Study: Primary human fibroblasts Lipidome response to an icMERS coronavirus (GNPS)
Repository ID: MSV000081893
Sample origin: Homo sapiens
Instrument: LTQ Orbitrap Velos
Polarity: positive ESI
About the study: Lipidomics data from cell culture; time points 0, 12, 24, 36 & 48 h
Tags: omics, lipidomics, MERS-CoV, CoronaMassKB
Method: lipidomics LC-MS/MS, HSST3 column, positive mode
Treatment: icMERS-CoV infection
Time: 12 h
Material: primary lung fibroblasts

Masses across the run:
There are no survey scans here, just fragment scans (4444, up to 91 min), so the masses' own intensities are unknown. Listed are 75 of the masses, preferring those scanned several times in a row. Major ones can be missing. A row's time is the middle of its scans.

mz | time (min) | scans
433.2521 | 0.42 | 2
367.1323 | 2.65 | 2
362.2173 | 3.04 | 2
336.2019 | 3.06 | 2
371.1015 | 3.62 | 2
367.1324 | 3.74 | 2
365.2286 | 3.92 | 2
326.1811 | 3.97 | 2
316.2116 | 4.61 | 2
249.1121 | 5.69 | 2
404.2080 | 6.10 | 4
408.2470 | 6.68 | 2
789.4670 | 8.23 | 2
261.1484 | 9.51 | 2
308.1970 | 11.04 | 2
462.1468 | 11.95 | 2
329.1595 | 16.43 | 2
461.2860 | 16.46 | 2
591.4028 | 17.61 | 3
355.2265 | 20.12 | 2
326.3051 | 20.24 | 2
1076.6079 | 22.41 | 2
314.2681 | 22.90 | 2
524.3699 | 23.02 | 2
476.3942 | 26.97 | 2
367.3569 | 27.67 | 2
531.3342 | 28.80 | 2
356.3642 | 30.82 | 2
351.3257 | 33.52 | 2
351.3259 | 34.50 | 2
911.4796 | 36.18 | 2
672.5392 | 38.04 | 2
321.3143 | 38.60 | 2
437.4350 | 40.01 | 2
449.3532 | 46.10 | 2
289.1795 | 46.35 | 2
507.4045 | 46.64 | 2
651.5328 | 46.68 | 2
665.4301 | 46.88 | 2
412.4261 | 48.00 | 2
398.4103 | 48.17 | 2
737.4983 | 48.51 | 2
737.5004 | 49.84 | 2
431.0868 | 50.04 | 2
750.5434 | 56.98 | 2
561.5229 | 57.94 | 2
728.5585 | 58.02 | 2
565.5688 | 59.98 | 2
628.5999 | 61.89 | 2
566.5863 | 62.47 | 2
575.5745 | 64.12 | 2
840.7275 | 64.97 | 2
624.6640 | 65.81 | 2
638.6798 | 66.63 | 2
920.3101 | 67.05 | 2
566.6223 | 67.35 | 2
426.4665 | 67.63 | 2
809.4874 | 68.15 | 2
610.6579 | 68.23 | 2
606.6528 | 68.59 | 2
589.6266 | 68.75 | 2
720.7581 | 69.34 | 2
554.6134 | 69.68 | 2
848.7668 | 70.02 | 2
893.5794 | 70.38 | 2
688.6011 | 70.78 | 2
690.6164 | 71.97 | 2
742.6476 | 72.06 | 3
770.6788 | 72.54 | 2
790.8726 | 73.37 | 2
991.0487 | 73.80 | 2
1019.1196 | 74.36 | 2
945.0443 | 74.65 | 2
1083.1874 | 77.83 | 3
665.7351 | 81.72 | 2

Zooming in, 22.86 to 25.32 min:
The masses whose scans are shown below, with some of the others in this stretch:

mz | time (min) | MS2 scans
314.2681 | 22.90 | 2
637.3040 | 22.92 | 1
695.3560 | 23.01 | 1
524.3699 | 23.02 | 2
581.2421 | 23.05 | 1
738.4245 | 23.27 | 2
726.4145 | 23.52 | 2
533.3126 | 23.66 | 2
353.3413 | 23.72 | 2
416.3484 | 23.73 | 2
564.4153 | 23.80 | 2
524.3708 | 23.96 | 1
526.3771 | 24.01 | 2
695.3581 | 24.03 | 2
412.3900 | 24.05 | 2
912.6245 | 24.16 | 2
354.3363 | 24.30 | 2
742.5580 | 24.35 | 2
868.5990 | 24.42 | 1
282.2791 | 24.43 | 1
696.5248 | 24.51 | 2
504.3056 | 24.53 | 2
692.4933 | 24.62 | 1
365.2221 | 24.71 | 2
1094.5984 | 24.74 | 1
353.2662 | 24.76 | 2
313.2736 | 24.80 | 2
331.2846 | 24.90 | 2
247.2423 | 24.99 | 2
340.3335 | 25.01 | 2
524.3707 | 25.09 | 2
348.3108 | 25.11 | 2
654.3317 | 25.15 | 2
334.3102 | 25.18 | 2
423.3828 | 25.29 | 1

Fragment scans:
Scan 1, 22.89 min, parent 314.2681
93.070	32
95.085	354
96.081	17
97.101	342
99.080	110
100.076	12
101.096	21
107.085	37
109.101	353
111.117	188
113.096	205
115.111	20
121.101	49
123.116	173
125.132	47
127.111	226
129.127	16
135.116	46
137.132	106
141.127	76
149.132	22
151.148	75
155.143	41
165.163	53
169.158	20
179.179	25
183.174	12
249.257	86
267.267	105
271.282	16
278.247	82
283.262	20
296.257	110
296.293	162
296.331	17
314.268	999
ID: Likely formula C18H35NO3 ([M+H]+, ion C18H36NO3+). (p = 0.82).
Fragment ions:
m/z 314.268 C18H36NO3+ (precursor)
m/z 296.257 C18H34NO2+ loss of H2O
m/z 278.247 C18H32NO+ loss of 2 H2O
m/z 179.179 C13H23+
m/z 169.158 C11H21O+
m/z 165.163 C12H21+
m/z 155.143 C10H19O+
m/z 151.148 C11H19+
m/z 149.132 C11H17+
m/z 141.127 C9H17O+
m/z 137.132 C10H17+
m/z 135.116 C10H15+
m/z 129.127 C8H17O+
m/z 127.111 C8H15O+
m/z 125.132 C9H17+
m/z 123.116 C9H15+
m/z 121.101 C9H13+
m/z 115.111 C7H15O+
m/z 113.096 C7H13O+
m/z 111.117 C8H15+
m/z 109.101 C8H13+
m/z 107.085 C8H11+
m/z 101.096 C6H13O+
m/z 99.080 C6H11O+
m/z 97.101 C7H13+
m/z 96.081 C6H10N+
m/z 95.085 C7H11+
m/z 93.070 C7H9+

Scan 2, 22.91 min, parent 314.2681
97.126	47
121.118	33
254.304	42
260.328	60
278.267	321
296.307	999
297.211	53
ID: Tentative composition C18H36NO3+. Some main peaks are unassigned, so the spectrum may be mixed.

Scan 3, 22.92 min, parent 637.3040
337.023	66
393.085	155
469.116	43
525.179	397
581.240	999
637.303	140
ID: Tentative composition C33H51O8P2+. This ion alone may not settle the call. (p = 0.63).
Fragment ions:
m/z 637.303 C33H51O8P2+ (precursor)
m/z 581.240 C29H43O8P2+ loss of C4H8
m/z 525.179 C25H35O8P2+
m/z 469.116 C21H27O8P2+
m/z 393.085 C15H23O8P2+

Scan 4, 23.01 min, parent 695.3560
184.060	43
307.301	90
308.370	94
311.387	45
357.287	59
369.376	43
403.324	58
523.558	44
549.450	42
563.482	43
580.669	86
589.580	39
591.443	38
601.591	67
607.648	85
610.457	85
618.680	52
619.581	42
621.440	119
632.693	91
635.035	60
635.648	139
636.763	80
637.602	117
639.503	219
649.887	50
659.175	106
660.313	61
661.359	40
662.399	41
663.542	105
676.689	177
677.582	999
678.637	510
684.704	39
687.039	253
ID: Tentative composition C35H57N2O8P2+. This ion alone may not settle the call. Some main peaks are unassigned, so the spectrum may be mixed.

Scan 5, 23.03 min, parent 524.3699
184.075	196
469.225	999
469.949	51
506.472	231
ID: Composition C26H55NO7P+; not identified further. Some main peaks are unassigned, so the spectrum may be mixed.

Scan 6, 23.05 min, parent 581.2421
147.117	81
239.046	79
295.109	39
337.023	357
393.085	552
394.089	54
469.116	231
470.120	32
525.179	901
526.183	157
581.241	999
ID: Precursor loses C4H8 to 525.179. By mass alone: 147.117 C11H15+. No formula scored well. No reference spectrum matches.

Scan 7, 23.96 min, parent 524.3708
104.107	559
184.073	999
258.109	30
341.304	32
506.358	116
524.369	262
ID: lysophosphatidylcholine; LPC 18:0; C26H54NO7P; [M+H]+.
Fragment ions:
m/z 524.369 C26H55NO7P+ (precursor)
m/z 506.358 C26H53NO6P+ loss of H2O
m/z 184.073 C5H15NO4P+
m/z 104.107 C5H14NO+

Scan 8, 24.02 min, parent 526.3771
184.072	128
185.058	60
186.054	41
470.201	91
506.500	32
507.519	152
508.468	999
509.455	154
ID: Composition C26H55NO7P+; not identified further. What was isolated is the M+2 isotope of that ion.

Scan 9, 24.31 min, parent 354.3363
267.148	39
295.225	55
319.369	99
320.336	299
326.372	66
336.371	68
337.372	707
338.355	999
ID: Tentative composition C22H44NO2+. This scan alone may not settle the call. Some main peaks are unassigned, so the spectrum may be mixed.

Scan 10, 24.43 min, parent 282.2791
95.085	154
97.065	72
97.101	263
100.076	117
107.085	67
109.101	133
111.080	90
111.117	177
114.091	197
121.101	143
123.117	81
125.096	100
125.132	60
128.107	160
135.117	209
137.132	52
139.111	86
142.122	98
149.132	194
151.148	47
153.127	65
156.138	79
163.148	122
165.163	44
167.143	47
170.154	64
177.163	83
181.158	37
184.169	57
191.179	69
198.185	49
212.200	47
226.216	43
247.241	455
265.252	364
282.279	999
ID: Lipid FA 18:1 amide (C18H35NO, [M+H]+), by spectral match. Compound class: fatty acid amide.
Fragment ions:
m/z 282.279 C18H36NO+ (precursor)
m/z 265.252 C18H33O+ loss of NH3
m/z 247.241 C18H31+ loss of H2O + NH3
m/z 226.216 C14H28NO+ loss of C4H8
m/z 212.200 C13H26NO+ loss of C5H10
m/z 198.185 C12H24NO+ loss of C6H12
m/z 184.169 C11H22NO+ loss of C7H14
m/z 181.158 C12H21O+
m/z 170.154 C10H20NO+
m/z 167.143 C11H19O+
m/z 165.163 C12H21+
m/z 156.138 C9H18NO+
m/z 153.127 C10H17O+
m/z 151.148 C11H19+
m/z 149.132 C11H17+
m/z 142.122 C8H16NO+
m/z 139.111 C9H15O+
m/z 137.132 C10H17+
m/z 135.117 C10H15+
m/z 128.107 C7H14NO+
m/z 125.132 C9H17+
m/z 125.096 C8H13O+
m/z 123.117 C9H15+
m/z 121.101 C9H13+
m/z 114.091 C6H12NO+
m/z 111.117 C8H15+
m/z 111.080 C7H11O+
m/z 109.101 C8H13+
m/z 107.085 C8H11+
m/z 100.076 C5H10NO+
m/z 97.101 C7H13+
m/z 97.065 C6H9O+
m/z 95.085 C7H11+

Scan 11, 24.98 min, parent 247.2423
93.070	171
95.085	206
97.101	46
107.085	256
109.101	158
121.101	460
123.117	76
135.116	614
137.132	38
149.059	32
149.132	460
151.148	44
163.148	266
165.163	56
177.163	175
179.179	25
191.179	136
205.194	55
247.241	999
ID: Composition C18H31+; not identified further. (p = 1.00).
Fragment ions:
m/z 247.241 C18H31+ (precursor)
m/z 205.194 C15H25+ loss of C3H6
m/z 191.179 C14H23+ loss of C4H8
m/z 177.163 C13H21+ loss of C5H10
m/z 165.163 C12H21+ loss of C6H10
m/z 163.148 C12H19+ loss of C6H12
m/z 151.148 C11H19+ loss of C7H12
m/z 149.132 C11H17+ loss of C7H14
m/z 137.132 C10H17+
m/z 135.116 C10H15+
m/z 123.117 C9H15+
m/z 121.101 C9H13+
m/z 109.101 C8H13+
m/z 107.085 C8H11+
m/z 97.101 C7H13+
m/z 95.085 C7H11+
m/z 93.070 C7H9+

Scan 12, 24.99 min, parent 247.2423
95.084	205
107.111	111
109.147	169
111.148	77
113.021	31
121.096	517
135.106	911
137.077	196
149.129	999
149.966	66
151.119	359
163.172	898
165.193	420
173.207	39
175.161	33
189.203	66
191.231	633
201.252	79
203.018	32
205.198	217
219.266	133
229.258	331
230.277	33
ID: Composition C18H31+; not identified further. This scan alone may not settle the call. Some main peaks are unassigned, so the spectrum may be mixed.

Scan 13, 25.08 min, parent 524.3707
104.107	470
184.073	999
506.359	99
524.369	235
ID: LPC 18:0, C26H54NO7P, [M+H]+; lysophosphatidylcholine by its class-specific fragments. Branching and the place of the chain on the backbone are not determined.
Fragment ions:
m/z 524.369 C26H55NO7P+ (precursor)
m/z 506.359 C26H53NO6P+ loss of H2O
m/z 184.073 C5H15NO4P+
m/z 104.107 C5H14NO+

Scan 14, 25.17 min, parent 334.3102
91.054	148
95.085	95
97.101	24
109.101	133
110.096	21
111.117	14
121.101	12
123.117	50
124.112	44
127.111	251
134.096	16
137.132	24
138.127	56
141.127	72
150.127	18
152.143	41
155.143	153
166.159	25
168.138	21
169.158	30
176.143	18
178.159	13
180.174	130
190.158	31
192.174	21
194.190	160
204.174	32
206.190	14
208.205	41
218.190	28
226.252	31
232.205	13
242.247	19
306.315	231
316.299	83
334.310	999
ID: Composition C22H40NO+; not identified further. (p = 0.98).
Fragment ions:
m/z 334.310 C22H40NO+ (precursor)
m/z 316.299 C22H38N+ loss of H2O
m/z 306.315 C21H40N+ loss of CO
m/z 242.247 C15H32NO+ loss of C7H8
m/z 232.205 C16H26N+
m/z 226.252 C15H32N+
m/z 218.190 C15H24N+
m/z 208.205 C14H26N+
m/z 206.190 C14H24N+
m/z 204.174 C14H22N+
m/z 194.190 C13H24N+
m/z 192.174 C13H22N+
m/z 190.158 C13H20N+
m/z 180.174 C12H22N+
m/z 178.159 C12H20N+
m/z 176.143 C12H18N+
m/z 169.158 C11H21O+
m/z 168.138 C10H18NO+
m/z 166.159 C11H20N+
m/z 155.143 C10H19O+
m/z 152.143 C10H18N+
m/z 150.127 C10H16N+
m/z 141.127 C9H17O+
m/z 138.127 C9H16N+
m/z 137.132 C10H17+
m/z 134.096 C9H12N+
m/z 127.111 C8H15O+
m/z 124.112 C8H14N+
m/z 123.117 C9H15+
m/z 121.101 C9H13+
m/z 111.117 C8H15+
m/z 110.096 C7H12N+
m/z 109.101 C8H13+
m/z 97.101 C7H13+
m/z 95.085 C7H11+
m/z 91.054 C7H7+

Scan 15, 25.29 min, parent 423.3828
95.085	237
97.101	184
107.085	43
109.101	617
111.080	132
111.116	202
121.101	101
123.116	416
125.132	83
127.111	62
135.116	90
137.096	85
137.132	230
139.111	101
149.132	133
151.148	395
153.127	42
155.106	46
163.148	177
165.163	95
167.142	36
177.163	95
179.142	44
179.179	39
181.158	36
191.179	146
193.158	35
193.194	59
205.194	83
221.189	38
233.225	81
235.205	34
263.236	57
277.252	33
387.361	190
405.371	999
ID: Composition C27H51O3+; not identified further. (p = 0.93).
Fragment ions:
m/z 405.371 C27H49O2+ loss of H2O
m/z 387.361 C27H47O+ loss of 2 H2O
m/z 263.236 C18H31O+
m/z 233.225 C17H29+
m/z 205.194 C15H25+
m/z 193.194 C14H25+
m/z 191.179 C14H23+
m/z 179.142 C12H19O+
m/z 177.163 C13H21+
m/z 165.163 C12H21+
m/z 163.148 C12H19+
m/z 155.106 C9H15O2+
m/z 153.127 C10H17O+
m/z 151.148 C11H19+
m/z 149.132 C11H17+
m/z 139.111 C9H15O+
m/z 137.132 C10H17+
m/z 137.096 C9H13O+
m/z 135.116 C10H15+
m/z 127.111 C8H15O+
m/z 125.132 C9H17+
m/z 123.116 C9H15+
m/z 121.101 C9H13+
m/z 111.116 C8H15+
m/z 111.080 C7H11O+
m/z 109.101 C8H13+
m/z 107.085 C8H11+
m/z 97.101 C7H13+
m/z 95.085 C7H11+

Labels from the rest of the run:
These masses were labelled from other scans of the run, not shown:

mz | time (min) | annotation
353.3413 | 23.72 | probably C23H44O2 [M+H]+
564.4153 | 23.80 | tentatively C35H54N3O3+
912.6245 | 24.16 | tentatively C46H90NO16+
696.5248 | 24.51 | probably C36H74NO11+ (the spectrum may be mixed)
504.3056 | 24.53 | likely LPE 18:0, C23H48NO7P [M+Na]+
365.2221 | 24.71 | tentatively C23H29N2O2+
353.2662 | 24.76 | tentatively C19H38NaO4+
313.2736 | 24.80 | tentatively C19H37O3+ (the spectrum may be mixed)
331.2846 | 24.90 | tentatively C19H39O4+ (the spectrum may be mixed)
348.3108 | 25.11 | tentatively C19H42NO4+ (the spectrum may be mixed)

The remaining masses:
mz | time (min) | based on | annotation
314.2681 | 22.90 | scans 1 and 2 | probably C18H35NO3 [M+H]+
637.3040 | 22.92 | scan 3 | tentatively C33H51O8P2+
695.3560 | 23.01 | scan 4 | tentatively C35H57N2O8P2+ (the spectrum may be mixed)
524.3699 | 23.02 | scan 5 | probably C26H55NO7P+ (the spectrum may be mixed)
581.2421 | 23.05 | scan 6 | unlabelled
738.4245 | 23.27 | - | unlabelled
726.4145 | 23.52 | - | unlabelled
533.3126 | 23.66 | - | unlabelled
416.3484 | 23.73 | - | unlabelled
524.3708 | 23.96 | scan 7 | LPC 18:0, C26H54NO7P [M+H]+
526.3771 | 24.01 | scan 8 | perhaps an isotope peak of C26H55NO7P+
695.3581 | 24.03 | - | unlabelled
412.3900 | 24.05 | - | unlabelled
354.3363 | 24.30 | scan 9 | tentatively C22H44NO2+ (the spectrum may be mixed)
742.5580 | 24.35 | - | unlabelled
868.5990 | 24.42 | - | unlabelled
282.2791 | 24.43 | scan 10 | putatively FA 18:1 amide, C18H35NO [M+H]+, usually a lab contaminant
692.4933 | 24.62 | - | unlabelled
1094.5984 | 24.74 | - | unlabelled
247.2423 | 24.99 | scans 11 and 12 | C18H31+
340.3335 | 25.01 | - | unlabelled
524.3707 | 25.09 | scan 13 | LPC 18:0, C26H54NO7P [M+H]+
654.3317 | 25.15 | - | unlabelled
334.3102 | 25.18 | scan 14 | C22H40NO+
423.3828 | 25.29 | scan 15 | C27H51O3+